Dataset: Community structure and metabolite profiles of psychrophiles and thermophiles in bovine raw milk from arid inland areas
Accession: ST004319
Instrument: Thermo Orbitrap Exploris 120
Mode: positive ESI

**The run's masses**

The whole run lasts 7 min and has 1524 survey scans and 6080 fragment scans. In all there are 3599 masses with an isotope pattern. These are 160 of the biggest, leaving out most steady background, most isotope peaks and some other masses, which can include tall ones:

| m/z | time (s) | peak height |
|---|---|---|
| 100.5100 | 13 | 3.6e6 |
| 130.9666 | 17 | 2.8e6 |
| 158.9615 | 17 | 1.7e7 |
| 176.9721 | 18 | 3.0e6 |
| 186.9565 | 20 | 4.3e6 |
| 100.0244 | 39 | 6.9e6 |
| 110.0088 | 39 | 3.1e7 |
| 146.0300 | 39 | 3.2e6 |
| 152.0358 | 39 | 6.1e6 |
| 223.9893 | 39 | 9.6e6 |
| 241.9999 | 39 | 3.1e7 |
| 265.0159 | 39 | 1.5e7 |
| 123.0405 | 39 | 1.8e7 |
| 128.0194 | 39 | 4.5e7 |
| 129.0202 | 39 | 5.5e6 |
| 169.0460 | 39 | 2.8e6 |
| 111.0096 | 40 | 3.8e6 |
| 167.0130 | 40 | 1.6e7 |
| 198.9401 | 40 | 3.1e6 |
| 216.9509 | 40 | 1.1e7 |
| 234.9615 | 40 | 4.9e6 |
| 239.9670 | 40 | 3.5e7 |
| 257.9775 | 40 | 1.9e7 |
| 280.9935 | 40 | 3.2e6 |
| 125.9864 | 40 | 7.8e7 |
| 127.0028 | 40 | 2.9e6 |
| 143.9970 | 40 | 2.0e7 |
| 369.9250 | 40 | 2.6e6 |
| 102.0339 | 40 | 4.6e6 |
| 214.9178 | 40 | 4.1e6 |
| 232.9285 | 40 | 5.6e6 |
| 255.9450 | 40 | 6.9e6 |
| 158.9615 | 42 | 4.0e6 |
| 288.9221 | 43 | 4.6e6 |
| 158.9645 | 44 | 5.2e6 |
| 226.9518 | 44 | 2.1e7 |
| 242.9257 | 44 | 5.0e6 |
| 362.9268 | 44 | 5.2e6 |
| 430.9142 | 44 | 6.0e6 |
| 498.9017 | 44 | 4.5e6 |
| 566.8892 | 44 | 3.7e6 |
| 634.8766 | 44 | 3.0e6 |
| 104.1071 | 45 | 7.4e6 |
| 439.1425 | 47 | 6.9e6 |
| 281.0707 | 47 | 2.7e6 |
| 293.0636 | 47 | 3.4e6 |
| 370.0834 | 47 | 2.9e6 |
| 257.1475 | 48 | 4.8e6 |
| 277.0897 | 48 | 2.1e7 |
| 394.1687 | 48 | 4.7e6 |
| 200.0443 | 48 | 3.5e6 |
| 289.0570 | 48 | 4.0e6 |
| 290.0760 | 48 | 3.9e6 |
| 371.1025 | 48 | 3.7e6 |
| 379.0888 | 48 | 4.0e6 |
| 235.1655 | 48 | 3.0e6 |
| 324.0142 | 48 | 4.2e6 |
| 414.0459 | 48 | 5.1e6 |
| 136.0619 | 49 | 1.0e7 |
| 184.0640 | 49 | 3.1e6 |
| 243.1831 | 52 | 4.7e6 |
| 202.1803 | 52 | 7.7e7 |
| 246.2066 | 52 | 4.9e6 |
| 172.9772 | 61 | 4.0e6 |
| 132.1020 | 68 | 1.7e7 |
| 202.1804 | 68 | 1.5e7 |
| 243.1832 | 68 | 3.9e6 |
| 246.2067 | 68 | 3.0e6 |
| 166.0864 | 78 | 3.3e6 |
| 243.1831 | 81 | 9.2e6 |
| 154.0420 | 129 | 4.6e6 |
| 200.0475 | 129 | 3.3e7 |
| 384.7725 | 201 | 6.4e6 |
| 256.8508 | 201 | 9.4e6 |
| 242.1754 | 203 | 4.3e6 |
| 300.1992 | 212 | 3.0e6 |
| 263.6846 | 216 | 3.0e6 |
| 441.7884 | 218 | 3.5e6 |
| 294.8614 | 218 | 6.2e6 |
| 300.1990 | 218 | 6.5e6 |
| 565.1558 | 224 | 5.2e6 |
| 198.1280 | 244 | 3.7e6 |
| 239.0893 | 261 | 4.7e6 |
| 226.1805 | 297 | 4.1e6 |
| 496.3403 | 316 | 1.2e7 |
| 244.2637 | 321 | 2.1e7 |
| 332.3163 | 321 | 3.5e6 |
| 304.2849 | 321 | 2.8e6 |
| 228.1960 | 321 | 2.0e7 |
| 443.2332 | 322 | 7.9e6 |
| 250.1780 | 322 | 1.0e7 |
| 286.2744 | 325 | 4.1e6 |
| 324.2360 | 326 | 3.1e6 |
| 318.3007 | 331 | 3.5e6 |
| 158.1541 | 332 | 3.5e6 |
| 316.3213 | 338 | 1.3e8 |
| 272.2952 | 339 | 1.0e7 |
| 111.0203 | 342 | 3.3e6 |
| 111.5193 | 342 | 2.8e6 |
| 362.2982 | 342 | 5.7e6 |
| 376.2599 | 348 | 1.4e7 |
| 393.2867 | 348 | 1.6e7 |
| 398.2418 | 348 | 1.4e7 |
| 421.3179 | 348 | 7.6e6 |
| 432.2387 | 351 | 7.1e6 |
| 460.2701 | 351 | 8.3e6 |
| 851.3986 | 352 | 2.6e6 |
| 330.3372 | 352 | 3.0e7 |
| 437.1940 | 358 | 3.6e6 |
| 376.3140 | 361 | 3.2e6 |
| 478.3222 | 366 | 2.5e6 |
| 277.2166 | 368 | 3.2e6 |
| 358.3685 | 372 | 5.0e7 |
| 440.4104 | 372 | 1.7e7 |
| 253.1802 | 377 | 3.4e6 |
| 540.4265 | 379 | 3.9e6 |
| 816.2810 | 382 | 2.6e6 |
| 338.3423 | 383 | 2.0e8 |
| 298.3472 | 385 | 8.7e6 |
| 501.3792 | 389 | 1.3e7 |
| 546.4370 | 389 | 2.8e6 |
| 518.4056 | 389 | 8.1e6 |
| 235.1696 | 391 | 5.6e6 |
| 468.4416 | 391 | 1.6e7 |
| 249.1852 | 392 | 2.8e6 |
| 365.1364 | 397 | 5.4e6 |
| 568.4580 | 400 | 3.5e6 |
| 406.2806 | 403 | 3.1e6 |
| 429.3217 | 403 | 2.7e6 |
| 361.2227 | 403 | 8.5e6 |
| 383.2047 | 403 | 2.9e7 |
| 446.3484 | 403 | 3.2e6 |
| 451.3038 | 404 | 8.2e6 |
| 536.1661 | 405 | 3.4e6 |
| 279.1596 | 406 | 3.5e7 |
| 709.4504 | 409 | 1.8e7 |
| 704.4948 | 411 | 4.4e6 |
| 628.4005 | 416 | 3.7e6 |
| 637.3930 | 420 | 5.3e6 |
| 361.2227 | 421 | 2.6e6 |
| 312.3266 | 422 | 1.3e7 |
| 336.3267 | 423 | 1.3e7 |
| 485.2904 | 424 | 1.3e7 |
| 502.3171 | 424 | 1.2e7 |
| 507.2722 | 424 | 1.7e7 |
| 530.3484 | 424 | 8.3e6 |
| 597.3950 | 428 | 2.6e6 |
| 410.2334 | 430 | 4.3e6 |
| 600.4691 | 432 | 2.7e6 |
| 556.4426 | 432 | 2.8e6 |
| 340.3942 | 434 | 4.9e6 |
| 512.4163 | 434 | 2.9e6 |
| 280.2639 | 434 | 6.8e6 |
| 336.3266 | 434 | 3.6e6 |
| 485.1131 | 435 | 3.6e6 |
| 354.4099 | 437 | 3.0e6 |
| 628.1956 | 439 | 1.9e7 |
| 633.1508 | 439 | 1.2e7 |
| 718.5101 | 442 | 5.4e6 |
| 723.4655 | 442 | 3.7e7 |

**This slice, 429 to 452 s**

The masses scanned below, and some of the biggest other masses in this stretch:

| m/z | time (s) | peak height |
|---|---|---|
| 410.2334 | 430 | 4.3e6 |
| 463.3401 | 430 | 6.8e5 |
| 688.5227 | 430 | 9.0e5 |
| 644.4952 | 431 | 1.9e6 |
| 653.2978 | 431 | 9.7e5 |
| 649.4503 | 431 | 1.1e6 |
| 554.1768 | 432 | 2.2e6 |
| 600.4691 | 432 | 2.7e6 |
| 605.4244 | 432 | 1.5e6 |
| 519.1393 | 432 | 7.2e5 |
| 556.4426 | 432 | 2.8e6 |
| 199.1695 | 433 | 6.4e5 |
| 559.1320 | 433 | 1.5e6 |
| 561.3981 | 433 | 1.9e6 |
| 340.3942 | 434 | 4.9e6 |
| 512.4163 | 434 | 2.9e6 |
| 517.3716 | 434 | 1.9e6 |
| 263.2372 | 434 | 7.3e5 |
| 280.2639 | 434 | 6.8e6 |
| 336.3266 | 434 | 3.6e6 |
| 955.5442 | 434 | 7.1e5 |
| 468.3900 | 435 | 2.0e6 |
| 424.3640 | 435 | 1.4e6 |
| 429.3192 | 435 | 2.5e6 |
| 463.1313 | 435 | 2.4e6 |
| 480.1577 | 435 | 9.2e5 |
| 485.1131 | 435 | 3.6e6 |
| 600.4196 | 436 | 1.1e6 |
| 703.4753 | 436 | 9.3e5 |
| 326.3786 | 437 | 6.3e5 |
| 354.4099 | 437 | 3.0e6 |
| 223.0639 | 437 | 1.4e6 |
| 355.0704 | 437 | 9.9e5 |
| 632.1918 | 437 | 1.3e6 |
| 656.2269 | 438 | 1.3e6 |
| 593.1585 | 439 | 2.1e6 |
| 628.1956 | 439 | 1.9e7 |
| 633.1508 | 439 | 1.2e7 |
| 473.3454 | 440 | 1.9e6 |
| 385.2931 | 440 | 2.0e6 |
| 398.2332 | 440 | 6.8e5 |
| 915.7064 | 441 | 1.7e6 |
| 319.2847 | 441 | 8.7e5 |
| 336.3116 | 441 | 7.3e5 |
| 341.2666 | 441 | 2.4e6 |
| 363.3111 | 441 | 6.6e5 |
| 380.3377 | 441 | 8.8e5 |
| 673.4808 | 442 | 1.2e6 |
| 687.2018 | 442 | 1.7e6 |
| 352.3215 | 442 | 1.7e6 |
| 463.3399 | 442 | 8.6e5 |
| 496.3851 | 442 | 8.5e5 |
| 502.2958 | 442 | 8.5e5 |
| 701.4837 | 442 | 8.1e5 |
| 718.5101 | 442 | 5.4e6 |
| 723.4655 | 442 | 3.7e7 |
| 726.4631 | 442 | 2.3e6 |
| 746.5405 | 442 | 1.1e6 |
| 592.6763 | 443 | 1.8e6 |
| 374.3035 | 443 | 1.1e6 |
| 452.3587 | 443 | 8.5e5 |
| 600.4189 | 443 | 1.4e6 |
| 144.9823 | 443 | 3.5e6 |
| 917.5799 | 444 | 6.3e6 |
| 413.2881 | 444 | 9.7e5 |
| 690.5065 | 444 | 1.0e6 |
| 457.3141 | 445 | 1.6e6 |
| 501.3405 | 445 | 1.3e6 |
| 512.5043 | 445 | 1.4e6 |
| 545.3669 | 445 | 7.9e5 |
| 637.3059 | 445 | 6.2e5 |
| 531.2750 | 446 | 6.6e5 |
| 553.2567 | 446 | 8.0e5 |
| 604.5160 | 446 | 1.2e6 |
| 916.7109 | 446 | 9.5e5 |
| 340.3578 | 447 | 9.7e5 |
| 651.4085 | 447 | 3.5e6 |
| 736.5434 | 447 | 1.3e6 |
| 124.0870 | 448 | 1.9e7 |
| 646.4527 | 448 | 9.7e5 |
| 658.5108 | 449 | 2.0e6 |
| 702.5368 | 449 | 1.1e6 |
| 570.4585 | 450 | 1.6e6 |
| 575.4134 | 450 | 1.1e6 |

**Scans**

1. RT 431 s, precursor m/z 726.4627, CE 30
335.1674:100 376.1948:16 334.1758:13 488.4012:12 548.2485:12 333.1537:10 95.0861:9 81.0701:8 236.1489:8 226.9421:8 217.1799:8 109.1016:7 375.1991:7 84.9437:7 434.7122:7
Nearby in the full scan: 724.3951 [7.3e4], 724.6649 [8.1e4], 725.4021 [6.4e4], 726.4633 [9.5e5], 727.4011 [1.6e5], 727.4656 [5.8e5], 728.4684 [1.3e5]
Small ions: 109.1016 C8H13+, 81.0701 C6H9+.

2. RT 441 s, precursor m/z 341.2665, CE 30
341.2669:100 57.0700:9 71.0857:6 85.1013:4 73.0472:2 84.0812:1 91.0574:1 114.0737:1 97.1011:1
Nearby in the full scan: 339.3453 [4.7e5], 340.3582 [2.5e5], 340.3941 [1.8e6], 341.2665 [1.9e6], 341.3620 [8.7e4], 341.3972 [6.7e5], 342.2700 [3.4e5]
Small ions: 97.1011 C7H13+, 85.1013 C6H13+, 84.0812 C5H10N+, 71.0857 C5H11+, 57.0700 C4H9+.

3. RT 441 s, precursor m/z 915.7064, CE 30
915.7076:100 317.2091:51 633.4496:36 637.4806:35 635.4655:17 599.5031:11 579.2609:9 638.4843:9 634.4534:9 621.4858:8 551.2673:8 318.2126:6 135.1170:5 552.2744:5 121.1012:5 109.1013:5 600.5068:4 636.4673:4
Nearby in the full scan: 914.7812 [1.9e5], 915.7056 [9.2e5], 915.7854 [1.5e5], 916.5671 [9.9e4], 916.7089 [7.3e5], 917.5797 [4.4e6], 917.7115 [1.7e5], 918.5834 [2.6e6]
Tentative composition C57H96NaO7+.
Peak formulas, by exact mass:
m/z 915.7076 C57H96NaO7+ (precursor)
m/z 637.4806 C39H66NaO5+
m/z 635.4655 C39H64NaO5+
m/z 633.4496 C39H62NaO5+
m/z 621.4858 C39H66NaO4+
m/z 317.2091 C18H30NaO3+
m/z 135.1170 C10H15+
m/z 121.1012 C9H13+
m/z 109.1013 C8H13+

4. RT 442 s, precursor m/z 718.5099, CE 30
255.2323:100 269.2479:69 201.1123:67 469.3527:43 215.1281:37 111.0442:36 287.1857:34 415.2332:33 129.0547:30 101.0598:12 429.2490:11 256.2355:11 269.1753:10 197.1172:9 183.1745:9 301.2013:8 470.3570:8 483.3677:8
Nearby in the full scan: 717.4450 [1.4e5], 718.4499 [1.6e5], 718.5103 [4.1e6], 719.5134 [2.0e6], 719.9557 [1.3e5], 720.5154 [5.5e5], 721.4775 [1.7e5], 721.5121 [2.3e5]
Ranked ion formulas (unconfirmed): C38H72NO11+ 0.54. If C38H72NO11+: assigned ions: 483.3677 C28H51O6+, 469.3527 C27H49O6+, 429.2490 C22H37O8+, 415.2332 C21H35O8+, 301.2013 C16H29O5+, 287.1857 C15H27O5+, 269.2479 C17H33O2+, 269.1753 C15H25O4+, 255.2323 C16H31O2+, 215.1281 C11H19O4+, 201.1123 C10H17O4+, 197.1172 C11H17O3+, 183.1745 C12H23O+, 129.0547 C6H9O3+, 111.0442 C6H7O2+, 101.0598 C5H9O2+.

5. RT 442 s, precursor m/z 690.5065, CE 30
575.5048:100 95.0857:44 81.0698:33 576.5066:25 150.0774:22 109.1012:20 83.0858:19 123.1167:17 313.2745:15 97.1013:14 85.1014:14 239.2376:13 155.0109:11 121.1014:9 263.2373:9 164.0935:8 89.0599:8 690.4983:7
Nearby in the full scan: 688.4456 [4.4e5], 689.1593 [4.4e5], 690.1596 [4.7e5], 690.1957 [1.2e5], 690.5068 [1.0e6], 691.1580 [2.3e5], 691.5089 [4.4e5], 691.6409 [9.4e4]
Ion formula C37H73NO8P+; adduct and structure open. (p = 1.00). Likely class: Glycerophospholipids.
Peak formulas, by exact mass:
m/z 313.2745 C19H37O3+
m/z 263.2373 C18H31O+
m/z 239.2376 C16H31O+
m/z 155.0109 C3H8O5P+
m/z 123.1167 C9H15+
m/z 121.1014 C9H13+
m/z 109.1012 C8H13+
m/z 97.1013 C7H13+
m/z 95.0857 C7H11+
m/z 85.1014 C6H13+
m/z 83.0858 C6H11+
m/z 81.0698 C6H9+

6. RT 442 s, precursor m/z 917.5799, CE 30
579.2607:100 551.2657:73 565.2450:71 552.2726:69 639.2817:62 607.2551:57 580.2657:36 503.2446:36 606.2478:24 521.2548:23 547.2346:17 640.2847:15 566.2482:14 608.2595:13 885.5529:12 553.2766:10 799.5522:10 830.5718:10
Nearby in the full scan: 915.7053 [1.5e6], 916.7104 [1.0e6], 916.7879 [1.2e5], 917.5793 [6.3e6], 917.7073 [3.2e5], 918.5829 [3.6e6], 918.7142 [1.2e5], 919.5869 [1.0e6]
Tentative composition C56H77N4O7+. (p = 0.54).
Possible structures for C56H76N4O7 [M+H]+ (probability):
27% C=Cc1c(C)c2cc3nc(c4c5nc(cc6[nH]c(cc1[nH]2)c(C)c6CC)C(C)=C5C(=O)OC4(OC)C(=O)OC)C(CCC(=O)OCC=C(C)CCCC(C)CCCC(C)CCCC(C)C)C3C
4% C=Cc1c2[nH]c(c1C)C=C1N=C(C(=C(O)C(=O)OC)C3=NC(=CC4=NC(=C2)C(C)=C4CC)C(C)=C3C(=O)OC)C(CCC(=O)OCC=C(C)CCCC(C)CCCC(C)CCCC(C)C)C1C
69% something else
Peak formulas, by exact mass:
m/z 885.5529 C55H73N4O6+ (loss of CH4O)
m/z 830.5718 C55H76NO5+ (loss of CHN3O2)
m/z 639.2817 C36H39N4O7+
m/z 607.2551 C35H35N4O6+
m/z 579.2607 C34H35N4O5+
m/z 565.2450 C33H33N4O5+
m/z 552.2726 C30H38N3O7+
m/z 551.2657 C33H35N4O4+
m/z 547.2346 C33H31N4O4+

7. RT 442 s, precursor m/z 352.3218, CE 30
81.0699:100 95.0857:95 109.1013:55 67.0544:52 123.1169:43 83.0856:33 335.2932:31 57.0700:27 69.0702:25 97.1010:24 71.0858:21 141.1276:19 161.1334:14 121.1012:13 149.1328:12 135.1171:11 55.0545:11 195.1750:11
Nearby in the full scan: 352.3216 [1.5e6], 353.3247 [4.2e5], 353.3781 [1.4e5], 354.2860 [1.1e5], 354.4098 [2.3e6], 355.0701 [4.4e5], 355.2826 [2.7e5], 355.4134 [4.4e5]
A weak lead: FA 22:3, C22H38O2, [M+NH4]+. (p = 0.50).
Peak formulas, by exact mass:
m/z 195.1750 C13H23O+ (loss of C9H19NO)
m/z 161.1334 C12H17+
m/z 149.1328 C11H17+
m/z 141.1276 C9H17O+
m/z 135.1171 C10H15+
m/z 123.1169 C9H15+
m/z 121.1012 C9H13+
m/z 109.1013 C8H13+
m/z 97.1010 C7H13+
m/z 95.0857 C7H11+
m/z 83.0856 C6H11+
m/z 81.0699 C6H9+
m/z 71.0858 C5H11+
m/z 69.0702 C5H9+
m/z 67.0544 C5H7+
m/z 57.0700 C4H9+
m/z 55.0545 C4H7+

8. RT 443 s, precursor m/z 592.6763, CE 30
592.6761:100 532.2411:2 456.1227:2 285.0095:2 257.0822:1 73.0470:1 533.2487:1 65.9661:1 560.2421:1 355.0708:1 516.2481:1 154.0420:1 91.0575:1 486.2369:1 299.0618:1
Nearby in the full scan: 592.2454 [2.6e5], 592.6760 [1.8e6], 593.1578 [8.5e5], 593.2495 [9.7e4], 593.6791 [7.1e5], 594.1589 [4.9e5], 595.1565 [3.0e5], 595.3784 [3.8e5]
Reads as siloxane background ion. A better scan would help confirm this. (p = 0.93)

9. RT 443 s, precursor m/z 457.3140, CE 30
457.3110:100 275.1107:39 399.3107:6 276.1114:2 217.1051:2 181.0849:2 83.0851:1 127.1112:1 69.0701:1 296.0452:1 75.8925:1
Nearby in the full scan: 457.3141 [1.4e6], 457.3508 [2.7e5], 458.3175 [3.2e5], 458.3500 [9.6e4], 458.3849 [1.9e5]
Ranked ion formulas (unconfirmed): C23H46NaO7+ 0.44.

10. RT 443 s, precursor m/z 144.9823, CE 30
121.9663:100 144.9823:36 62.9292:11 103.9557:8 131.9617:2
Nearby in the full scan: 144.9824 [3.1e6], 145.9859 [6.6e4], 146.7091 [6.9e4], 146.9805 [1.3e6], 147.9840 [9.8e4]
Reads as inorganic or metal-containing ion. (p = 0.80)

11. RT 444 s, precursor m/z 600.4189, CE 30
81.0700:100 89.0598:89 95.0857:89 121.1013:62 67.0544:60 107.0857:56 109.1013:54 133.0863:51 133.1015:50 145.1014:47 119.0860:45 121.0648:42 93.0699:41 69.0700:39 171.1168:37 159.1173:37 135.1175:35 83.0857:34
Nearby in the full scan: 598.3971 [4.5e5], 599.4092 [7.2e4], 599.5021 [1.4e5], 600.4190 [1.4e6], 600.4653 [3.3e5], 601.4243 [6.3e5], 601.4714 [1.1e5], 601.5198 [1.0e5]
Small ions: 171.1168 C13H15+, 159.1173 C12H15+, 145.1014 C11H13+, 135.1175 C10H15+, 133.1015 C10H13+, 133.0863 C6H13O3+, 121.1013 C9H13+, 121.0648 C8H9O+, 119.0860 C9H11+, 109.1013 C8H13+, 107.0857 C8H11+, 95.0857 C7H11+, 93.0699 C7H9+, 89.0598 C4H9O2+, 83.0857 C6H11+, 81.0700 C6H9+, 69.0700 C5H9+, 67.0544 C5H7+. Often a marker: 133.0863 (polyethylene glycol unit), 89.0598 (polyethylene glycol unit); isomers are possible.

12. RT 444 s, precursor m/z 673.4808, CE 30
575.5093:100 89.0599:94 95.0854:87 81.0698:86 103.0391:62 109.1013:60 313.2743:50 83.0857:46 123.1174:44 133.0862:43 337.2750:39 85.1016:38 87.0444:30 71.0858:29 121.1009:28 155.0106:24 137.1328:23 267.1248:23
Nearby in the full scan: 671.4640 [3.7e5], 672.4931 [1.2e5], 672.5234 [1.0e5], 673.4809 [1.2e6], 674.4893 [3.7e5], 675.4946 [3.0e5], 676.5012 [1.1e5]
Ion formula C37H70O8P+; adduct and structure open. (p = 0.99). Likely class: Glycerophospholipids.
Peak formulas, by exact mass:
m/z 337.2750 C21H37O3+
m/z 313.2743 C19H37O3+
m/z 155.0106 C3H8O5P+
m/z 137.1328 C10H17+
m/z 123.1174 C9H15+
m/z 121.1009 C9H13+
m/z 109.1013 C8H13+
m/z 103.0391 C4H7O3+
m/z 95.0854 C7H11+
m/z 87.0444 C4H7O2+
m/z 85.1016 C6H13+
m/z 83.0857 C6H11+
m/z 81.0698 C6H9+
m/z 71.0858 C5H11+

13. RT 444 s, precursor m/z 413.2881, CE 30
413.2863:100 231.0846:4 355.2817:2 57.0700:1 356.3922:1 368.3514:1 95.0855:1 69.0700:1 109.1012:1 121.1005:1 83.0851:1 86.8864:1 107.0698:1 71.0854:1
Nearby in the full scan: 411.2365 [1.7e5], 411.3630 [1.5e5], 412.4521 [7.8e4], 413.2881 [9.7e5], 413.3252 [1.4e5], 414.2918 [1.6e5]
C21H42NaO6+; most likely C21H42O6 as [M+Na]+. No structure assigned. (p = 0.89).
Possible structures for C21H42O6 [M+Na]+ (probability):
36% 2-[2-[2-(2-tridecoxyethoxy)ethoxy]ethoxy]acetic acid, CCCCCCCCCCCCCOCCOCCOCCOCC(=O)O
64% something else
Peak formulas, by exact mass:
m/z 413.2863 C21H42NaO6+ (precursor)
m/z 355.2817 C19H40NaO4+ (loss of C2H2O2)
m/z 231.0846 C8H16NaO6+ (loss of C13H26)
m/z 121.1005 C9H13+
m/z 109.1012 C8H13+
m/z 107.0698 C4H11O3+
m/z 95.0855 C7H11+
m/z 83.0851 C6H11+
m/z 71.0854 C5H11+
m/z 69.0700 C5H9+
m/z 57.0700 C4H9+

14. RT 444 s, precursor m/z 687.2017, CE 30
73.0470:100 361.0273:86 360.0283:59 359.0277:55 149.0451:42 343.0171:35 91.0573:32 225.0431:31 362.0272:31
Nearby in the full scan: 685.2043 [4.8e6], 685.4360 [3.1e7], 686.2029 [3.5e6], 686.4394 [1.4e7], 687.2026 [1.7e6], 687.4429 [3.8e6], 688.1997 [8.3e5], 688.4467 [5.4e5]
Reads as siloxane background ion. (p = 0.95) The spectrum may be mixed.

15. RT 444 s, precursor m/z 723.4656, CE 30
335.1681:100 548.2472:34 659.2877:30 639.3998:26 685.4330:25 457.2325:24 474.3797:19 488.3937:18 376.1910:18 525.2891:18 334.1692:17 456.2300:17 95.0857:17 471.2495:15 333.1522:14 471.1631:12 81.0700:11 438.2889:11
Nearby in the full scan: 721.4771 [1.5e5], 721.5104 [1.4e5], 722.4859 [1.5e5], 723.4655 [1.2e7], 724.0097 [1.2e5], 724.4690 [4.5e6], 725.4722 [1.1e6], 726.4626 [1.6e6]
Small ions: 95.0857 C7H11+, 81.0700 C6H9+.

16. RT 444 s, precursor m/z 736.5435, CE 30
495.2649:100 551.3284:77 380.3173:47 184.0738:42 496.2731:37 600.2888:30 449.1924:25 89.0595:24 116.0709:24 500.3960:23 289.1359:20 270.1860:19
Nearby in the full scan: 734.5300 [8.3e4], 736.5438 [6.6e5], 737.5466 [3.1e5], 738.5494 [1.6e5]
Ranked ion formulas (unconfirmed): C39H80NO7P2+ 0.32. Small ions: 116.0709 C5H10NO2+, 89.0595 C4H9O2+. Often a marker: 89.0595 (polyethylene glycol unit); isomers are possible.

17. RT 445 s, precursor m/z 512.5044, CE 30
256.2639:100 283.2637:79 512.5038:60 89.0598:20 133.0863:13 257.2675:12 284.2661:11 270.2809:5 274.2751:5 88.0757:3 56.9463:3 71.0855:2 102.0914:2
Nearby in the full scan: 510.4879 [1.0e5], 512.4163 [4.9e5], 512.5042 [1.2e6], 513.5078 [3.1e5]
Ion formula C32H66NO3+; adduct and structure open. A better scan would help confirm this. (p = 0.97).
Peak formulas, by exact mass:
m/z 512.5038 C32H66NO3+ (precursor)
m/z 283.2637 C18H35O2+
m/z 274.2751 C16H36NO2+
m/z 256.2639 C16H34NO+

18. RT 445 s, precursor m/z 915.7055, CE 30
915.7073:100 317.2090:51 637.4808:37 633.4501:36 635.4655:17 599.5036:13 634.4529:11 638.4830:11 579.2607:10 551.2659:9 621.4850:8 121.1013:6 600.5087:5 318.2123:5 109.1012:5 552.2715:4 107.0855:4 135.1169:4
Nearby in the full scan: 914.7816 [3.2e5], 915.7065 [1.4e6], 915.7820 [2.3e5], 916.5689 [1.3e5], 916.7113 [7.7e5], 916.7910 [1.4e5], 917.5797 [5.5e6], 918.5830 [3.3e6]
Tentative composition C57H96NaO7+.
Peak formulas, by exact mass:
m/z 915.7073 C57H96NaO7+ (precursor)
m/z 637.4808 C39H66NaO5+
m/z 635.4655 C39H64NaO5+
m/z 633.4501 C39H62NaO5+
m/z 621.4850 C39H66NaO4+
m/z 599.5036 C39H67O4+
m/z 317.2090 C18H30NaO3+
m/z 135.1169 C10H15+
m/z 121.1013 C9H13+
m/z 109.1012 C8H13+
m/z 107.0855 C8H11+

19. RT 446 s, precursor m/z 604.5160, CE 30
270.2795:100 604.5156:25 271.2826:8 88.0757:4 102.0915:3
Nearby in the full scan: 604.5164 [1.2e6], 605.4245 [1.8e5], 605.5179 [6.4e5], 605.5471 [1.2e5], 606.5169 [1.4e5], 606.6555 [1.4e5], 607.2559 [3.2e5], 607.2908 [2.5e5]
Level 4: C34H70NO7+.
Peak formulas, by exact mass:
m/z 604.5156 C34H70NO7+ (precursor)
m/z 270.2795 C17H36NO+

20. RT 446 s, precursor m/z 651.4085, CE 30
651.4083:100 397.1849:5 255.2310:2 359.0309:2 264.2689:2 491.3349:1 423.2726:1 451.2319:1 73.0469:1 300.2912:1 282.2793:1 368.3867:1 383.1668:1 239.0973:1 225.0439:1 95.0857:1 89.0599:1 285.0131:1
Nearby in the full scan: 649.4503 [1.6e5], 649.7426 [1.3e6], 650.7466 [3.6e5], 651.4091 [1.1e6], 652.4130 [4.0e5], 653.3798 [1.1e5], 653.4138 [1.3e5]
Tentative composition C32H55N6O8+. The call may need more than this one scan. (p = 0.61).
Peak formulas, by exact mass:
m/z 651.4083 C32H55N6O8+ (precursor)
m/z 491.3349 C25H43N6O4+ (loss of C7H12O4)
m/z 423.2726 C20H35N6O4+
m/z 397.1849 C18H27N3O7+•
m/z 383.1668 C15H23N6O6+
m/z 282.2793 C18H36NO+
m/z 264.2689 C18H34N+
m/z 95.0857 C7H11+

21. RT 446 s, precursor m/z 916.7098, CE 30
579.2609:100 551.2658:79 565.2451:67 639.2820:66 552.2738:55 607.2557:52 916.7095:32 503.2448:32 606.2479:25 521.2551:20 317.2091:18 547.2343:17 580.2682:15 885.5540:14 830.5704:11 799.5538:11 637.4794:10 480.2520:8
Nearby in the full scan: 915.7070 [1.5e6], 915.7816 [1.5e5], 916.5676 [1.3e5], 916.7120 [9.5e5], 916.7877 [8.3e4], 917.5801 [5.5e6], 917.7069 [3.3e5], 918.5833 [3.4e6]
Tentative composition C57H96NaO7+. The selected precursor is its M+1 isotope peak.

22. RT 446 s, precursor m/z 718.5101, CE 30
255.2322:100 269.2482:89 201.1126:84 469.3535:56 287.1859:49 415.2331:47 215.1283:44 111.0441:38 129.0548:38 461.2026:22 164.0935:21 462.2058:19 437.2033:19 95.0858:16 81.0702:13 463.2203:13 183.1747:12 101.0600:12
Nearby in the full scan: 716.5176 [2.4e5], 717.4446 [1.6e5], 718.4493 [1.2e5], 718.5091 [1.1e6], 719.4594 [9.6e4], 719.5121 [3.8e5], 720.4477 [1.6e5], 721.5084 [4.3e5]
Ranked ion formulas (unconfirmed): C38H72NO11+ 0.77. If C38H72NO11+: fragments: 469.3535 C27H49O6+, 437.2033 C19H33O11+, 415.2331 C21H35O8+, 287.1859 C15H27O5+, 269.2482 C17H33O2+, 255.2322 C16H31O2+, 215.1283 C11H19O4+, 201.1126 C10H17O4+, 183.1747 C12H23O+, 129.0548 C6H9O3+, 111.0441 C6H7O2+, 101.0600 C5H9O2+, 95.0858 C7H11+, 81.0702 C6H9+.

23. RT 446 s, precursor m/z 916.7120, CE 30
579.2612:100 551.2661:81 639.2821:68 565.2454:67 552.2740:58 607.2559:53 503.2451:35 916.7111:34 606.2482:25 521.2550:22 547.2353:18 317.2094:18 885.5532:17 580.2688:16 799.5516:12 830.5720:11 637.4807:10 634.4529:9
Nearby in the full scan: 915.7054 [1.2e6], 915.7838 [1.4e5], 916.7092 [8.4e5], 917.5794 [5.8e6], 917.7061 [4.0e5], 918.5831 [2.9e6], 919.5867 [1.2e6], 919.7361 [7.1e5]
Tentative composition C57H96NaO7+. The selected precursor is its M+1 isotope peak.

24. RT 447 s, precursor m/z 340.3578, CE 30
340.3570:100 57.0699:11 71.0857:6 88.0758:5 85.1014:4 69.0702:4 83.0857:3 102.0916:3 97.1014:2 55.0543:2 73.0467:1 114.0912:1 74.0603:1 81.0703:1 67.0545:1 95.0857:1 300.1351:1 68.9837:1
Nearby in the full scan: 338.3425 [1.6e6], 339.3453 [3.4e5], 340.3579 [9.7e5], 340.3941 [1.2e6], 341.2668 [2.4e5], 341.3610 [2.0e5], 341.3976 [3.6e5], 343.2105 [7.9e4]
C22H46NO+; most likely C22H45NO as [M+H]+. No structure assigned. (p = 0.79) The spectrum may be mixed.
Possible structures for C22H45NO [M+H]+ (probability):
34% Docosanamide, CCCCCCCCCCCCCCCCCCCCCC(N)=O
66% something else
Peak formulas, by exact mass:
m/z 340.3570 C22H46NO+ (precursor)
m/z 114.0912 C6H12NO+
m/z 102.0916 C5H12NO+
m/z 97.1014 C7H13+
m/z 95.0857 C7H11+
m/z 88.0758 C4H10NO+
m/z 85.1014 C6H13+
m/z 83.0857 C6H11+
m/z 81.0703 C6H9+
m/z 74.0603 C3H8NO+
m/z 71.0857 C5H11+
m/z 69.0702 C5H9+
m/z 67.0545 C5H7+
m/z 57.0699 C4H9+
m/z 55.0543 C4H7+

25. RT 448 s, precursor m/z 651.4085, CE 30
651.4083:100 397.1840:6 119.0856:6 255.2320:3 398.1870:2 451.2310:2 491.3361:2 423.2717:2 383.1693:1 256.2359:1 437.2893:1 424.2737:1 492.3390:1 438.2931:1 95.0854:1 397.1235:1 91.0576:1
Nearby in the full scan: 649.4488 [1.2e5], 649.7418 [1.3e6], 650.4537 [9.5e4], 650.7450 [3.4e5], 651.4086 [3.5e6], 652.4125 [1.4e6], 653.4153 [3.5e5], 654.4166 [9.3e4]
Small ions: 119.0856 C9H11+, 95.0854 C7H11+.

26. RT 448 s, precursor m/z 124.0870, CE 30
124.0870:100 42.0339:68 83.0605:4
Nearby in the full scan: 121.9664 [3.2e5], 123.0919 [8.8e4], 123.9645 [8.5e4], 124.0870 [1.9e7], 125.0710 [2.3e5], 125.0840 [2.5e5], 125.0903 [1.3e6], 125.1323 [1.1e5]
C6H10N3+; most likely C6H9N3 as [M+H]+. No structure assigned. (p = 0.92).
Possible structures for C6H9N3 [M+H]+ (probability):
43% 2,4,6-trimethyl-1,3,5-triazine, Cc1nc(C)nc(C)n1
10% 3,3'-Iminobispropanenitrile, N#CCCNCCC#N
3% 2,5-dimethylpyrimidin-4-amine, Cc1ncc(C)c(N)n1
44% something else
Peak formulas, by exact mass:
m/z 124.0870 C6H10N3+ (precursor)
m/z 83.0605 C4H7N2+ (loss of C2H3N)
m/z 42.0339 C2H4N+ (loss of C4H6N2)

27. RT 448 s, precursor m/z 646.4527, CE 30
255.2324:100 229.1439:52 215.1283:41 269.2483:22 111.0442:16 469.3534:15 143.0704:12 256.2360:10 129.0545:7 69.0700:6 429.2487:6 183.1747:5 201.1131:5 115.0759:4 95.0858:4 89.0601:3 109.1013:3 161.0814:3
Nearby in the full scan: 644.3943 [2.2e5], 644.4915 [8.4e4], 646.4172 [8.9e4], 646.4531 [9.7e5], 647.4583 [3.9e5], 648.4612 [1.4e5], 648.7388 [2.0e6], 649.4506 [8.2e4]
Ranked ion formulas (unconfirmed): C34H64NO10+ 0.81. The first would be C34H60O10 as [M+NH4]+. If C34H64NO10+: peaks explained: 469.3534 C27H49O6+, 429.2487 C22H37O8+, 269.2483 C17H33O2+, 255.2324 C16H31O2+, 229.1439 C12H21O4+, 215.1283 C11H19O4+, 201.1131 C10H17O4+, 183.1747 C12H23O+, 143.0704 C7H11O3+, 129.0545 C6H9O3+, 111.0442 C6H7O2+, 69.0700 C5H9+.

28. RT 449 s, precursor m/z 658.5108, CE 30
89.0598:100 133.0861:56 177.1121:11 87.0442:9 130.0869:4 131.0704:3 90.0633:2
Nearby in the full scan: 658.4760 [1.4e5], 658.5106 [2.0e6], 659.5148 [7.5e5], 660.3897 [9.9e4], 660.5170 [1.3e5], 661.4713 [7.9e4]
C33H72NO11+; most likely C33H68O11 as [M+NH4]+. No structure assigned. (p = 0.78). Likely class: Organooxygen compounds.
Possible structures for C33H68O11 [M+NH4]+ (probability):
23% C13-Alcohol-10-ethoxylate, CCCCCCCCCCCCCOCCOCCOCCOCCOCCOCCOCCOCCOCCOCCO
20% CCCCCCCCCCCC(C)OCCOCCOCCOCCOCCOCCOCCOCCOCCOCCO
5% CC(C)CCCCCCCCCCOCCOCCOCCOCCOCCOCCOCCOCCOCCOCCO
52% something else
Peak formulas, by exact mass:
m/z 177.1121 C8H17O4+
m/z 133.0861 C6H13O3+
m/z 89.0598 C4H9O2+
m/z 87.0442 C4H7O2+

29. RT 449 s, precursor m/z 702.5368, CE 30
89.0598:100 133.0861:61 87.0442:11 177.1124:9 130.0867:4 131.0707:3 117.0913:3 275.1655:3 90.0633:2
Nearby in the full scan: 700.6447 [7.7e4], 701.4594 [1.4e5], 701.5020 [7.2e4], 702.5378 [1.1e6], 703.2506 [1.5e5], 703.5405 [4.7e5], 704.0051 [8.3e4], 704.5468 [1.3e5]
Tentative composition C35H76NO12+. (p = 0.58).
Possible structures for C35H72O12 [M+NH4]+ (probability):
41% CCCCCCCCCCCCCOCCOCCOCCOCCOCCOCCOCCOCCOCCOCCOCCO
59% something else
Peak formulas, by exact mass:
m/z 177.1124 C8H17O4+
m/z 133.0861 C6H13O3+
m/z 89.0598 C4H9O2+
m/z 87.0442 C4H7O2+

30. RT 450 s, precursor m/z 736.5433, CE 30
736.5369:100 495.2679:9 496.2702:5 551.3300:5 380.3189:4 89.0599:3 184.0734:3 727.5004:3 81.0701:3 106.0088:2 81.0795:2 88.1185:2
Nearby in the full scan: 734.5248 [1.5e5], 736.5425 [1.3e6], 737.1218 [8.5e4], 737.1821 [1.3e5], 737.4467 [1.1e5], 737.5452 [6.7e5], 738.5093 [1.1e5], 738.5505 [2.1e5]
Small ions: 89.0599 C4H9O2+, 81.0701 C6H9+. Often a marker: 89.0599 (polyethylene glycol unit); isomers are possible.

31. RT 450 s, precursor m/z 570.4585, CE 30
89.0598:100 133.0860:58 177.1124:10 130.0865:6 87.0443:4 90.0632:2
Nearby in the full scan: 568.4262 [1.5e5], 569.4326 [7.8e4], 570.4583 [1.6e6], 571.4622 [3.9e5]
C29H64NO9+; most likely C29H60O9 as [M+NH4]+. No structure assigned. (p = 0.95). Likely class: Organooxygen compounds.
Possible structures for C29H60O9 [M+NH4]+ (probability):
26% CCCCCCCCCCCC(C)OCCOCCOCCOCCOCCOCCOCCOCCO
14% CCCCCCCCCCCCCOCCOCCOCCOCCOCCOCCOCCOCCO
4% CCCCCCCCCCC(CC)OCCOCCOCCOCCOCCOCCOCCOCCO (in silico)
3% CCCCCCC(CCCCCC)OCCOCCOCCOCCOCCOCCOCCOCCO (in silico)
53% something else
Peak formulas, by exact mass:
m/z 177.1124 C8H17O4+
m/z 133.0860 C6H13O3+
m/z 89.0598 C4H9O2+
m/z 87.0443 C4H7O2+

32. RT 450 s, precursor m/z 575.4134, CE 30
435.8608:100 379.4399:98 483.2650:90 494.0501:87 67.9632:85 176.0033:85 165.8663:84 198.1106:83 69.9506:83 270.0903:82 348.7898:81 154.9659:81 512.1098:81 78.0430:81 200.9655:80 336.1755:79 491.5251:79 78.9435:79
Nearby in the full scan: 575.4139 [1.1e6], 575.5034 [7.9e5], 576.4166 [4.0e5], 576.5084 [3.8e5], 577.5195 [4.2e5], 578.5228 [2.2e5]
Ion formula C29H60NaO9+; adduct and structure open. This ion alone may not settle the call. Some main peaks are unassigned, so the spectrum may be mixed.

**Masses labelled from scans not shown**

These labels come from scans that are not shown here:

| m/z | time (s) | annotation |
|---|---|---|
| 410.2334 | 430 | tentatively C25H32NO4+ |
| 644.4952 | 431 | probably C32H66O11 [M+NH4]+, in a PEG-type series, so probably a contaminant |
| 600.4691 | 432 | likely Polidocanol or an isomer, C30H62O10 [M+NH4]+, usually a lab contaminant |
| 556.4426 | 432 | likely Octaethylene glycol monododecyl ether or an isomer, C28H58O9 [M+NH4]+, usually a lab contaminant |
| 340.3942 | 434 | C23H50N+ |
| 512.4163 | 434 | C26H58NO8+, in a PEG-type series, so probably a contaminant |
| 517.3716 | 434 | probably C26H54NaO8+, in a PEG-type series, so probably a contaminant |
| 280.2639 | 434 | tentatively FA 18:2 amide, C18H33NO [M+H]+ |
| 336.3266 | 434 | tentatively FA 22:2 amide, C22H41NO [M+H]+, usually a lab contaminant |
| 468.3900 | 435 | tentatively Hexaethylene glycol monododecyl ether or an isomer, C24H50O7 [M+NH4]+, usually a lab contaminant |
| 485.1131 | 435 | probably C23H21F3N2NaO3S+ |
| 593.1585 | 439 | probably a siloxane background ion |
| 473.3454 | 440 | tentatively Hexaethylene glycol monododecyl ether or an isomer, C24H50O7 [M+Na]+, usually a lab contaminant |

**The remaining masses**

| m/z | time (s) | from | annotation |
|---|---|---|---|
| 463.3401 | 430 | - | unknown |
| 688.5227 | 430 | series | probably a PEG-type polymer or detergent, in a series 44.026 Da apart in neutral mass |
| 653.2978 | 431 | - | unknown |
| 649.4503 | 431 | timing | probably [M+Na]+ of the molecule that gives 644.4952 (C32H66O11), in a PEG-type series, so probably a contaminant |
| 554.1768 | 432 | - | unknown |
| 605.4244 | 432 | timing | probably [M+Na]+ of the molecule that gives 600.4691 (likely Polidocanol or an isomer), usually a lab contaminant |
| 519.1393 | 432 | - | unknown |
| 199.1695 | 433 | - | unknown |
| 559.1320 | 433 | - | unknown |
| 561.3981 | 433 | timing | probably [M+Na]+ of the molecule that gives 556.4426 (likely Octaethylene glycol monododecyl ether or an isomer), usually a lab contaminant |
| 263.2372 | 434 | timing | probably [M+H-NH3]+ of the molecule that gives 280.2639 (tentatively FA 18:2 amide) |
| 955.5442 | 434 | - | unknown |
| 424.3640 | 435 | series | probably a PEG-type polymer or detergent, in a series 44.026 Da apart in neutral mass |
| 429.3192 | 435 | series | probably a PEG-type polymer or detergent, in a series 44.026 Da apart in neutral mass |
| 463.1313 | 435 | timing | probably [M+H]+ of the molecule that gives 485.1131 (C23H21F3N2O3S) |
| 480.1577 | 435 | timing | probably [M+NH4]+ of the molecule that gives 485.1131 (C23H21F3N2O3S) |
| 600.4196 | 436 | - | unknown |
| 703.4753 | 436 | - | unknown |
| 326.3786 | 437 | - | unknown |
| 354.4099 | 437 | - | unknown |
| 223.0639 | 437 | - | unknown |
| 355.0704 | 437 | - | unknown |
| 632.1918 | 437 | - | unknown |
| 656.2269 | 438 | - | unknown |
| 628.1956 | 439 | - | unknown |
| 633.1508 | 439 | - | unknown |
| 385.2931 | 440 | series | probably a PEG-type polymer or detergent, in a series 44.026 Da apart in neutral mass |
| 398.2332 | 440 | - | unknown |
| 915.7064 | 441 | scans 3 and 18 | tentatively C57H96NaO7+ |
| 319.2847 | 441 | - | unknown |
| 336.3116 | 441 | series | probably a PEG-type polymer or detergent, in a series 44.026 Da apart in neutral mass |
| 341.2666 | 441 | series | probably a PEG-type polymer or detergent, in a series 44.026 Da apart in neutral mass |
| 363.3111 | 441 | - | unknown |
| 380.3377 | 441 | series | probably a PEG-type polymer or detergent, in a series 44.026 Da apart in neutral mass |
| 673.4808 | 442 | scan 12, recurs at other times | C37H70O8P+ (perhaps background, or a peak's tail) |
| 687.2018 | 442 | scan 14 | probably a siloxane background ion |
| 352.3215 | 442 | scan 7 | tentatively FA 22:3, C22H38O2 [M+NH4]+ |
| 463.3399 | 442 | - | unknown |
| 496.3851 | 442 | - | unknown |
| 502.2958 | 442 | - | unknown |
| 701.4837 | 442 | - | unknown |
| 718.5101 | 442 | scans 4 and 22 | unknown |
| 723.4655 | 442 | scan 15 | unknown |
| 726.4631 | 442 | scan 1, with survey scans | probably an isotope peak of 723.4655 |
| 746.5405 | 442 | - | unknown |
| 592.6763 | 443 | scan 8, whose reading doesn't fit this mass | unknown |
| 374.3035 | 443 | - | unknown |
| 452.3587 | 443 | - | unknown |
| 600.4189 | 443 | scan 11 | unknown |
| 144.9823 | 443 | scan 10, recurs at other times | probably an inorganic or metal-containing ion (perhaps background, or a peak's tail) |
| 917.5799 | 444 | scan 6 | tentatively C56H77N4O7+ |
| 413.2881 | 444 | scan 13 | probably C21H42O6 [M+Na]+ |
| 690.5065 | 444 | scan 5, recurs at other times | C37H73NO8P+ (perhaps background, or a peak's tail) |
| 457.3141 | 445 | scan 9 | unknown |
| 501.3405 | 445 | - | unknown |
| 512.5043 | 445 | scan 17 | probably C32H66NO3+ |
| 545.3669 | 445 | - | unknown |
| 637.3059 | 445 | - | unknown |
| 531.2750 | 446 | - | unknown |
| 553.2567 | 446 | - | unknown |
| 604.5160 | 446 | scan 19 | C34H70NO7+ |
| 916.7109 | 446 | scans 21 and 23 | perhaps an isotope peak of C57H96NaO7+ |
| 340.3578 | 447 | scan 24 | probably C22H45NO [M+H]+ (the spectrum may be mixed) |
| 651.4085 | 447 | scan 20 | tentatively C32H55N6O8+ |
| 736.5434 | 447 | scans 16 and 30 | unknown |
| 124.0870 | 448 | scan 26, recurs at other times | probably C6H9N3 [M+H]+ (perhaps background, or a peak's tail) |
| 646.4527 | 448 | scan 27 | unknown |
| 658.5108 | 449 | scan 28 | probably C33H68O11 [M+NH4]+ |
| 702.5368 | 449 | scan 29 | tentatively C35H76NO12+ |
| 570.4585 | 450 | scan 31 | probably C29H60O9 [M+NH4]+ |
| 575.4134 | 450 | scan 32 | probably C29H60NaO9+ (the spectrum may be mixed) |

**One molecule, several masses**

- At 431 s, 2 masses probably come from one molecule, C32H66O11, in a PEG-type series, so probably a contaminant: 644.4952 [M+NH4]+ and 649.4503 [M+Na]+.
- At 432 s, 2 masses probably come from one molecule, likely Polidocanol or an isomer (C30H62O10), usually a lab contaminant: 600.4691 [M+NH4]+ and 605.4244 [M+Na]+.
- At 432 s, 2 masses probably come from one molecule, likely Octaethylene glycol monododecyl ether or an isomer (C28H58O9), usually a lab contaminant: 556.4426 [M+NH4]+ and 561.3981 [M+Na]+.
- At 434 s, 2 masses probably come from one molecule, tentatively FA 18:2 amide (C18H33NO): 280.2639 [M+H]+ and 263.2372 [M+H-NH3]+.
- At 435 s, 3 masses probably come from one molecule, C23H21F3N2O3S: 485.1131 [M+Na]+, 463.1313 [M+H]+ and 480.1577 [M+NH4]+.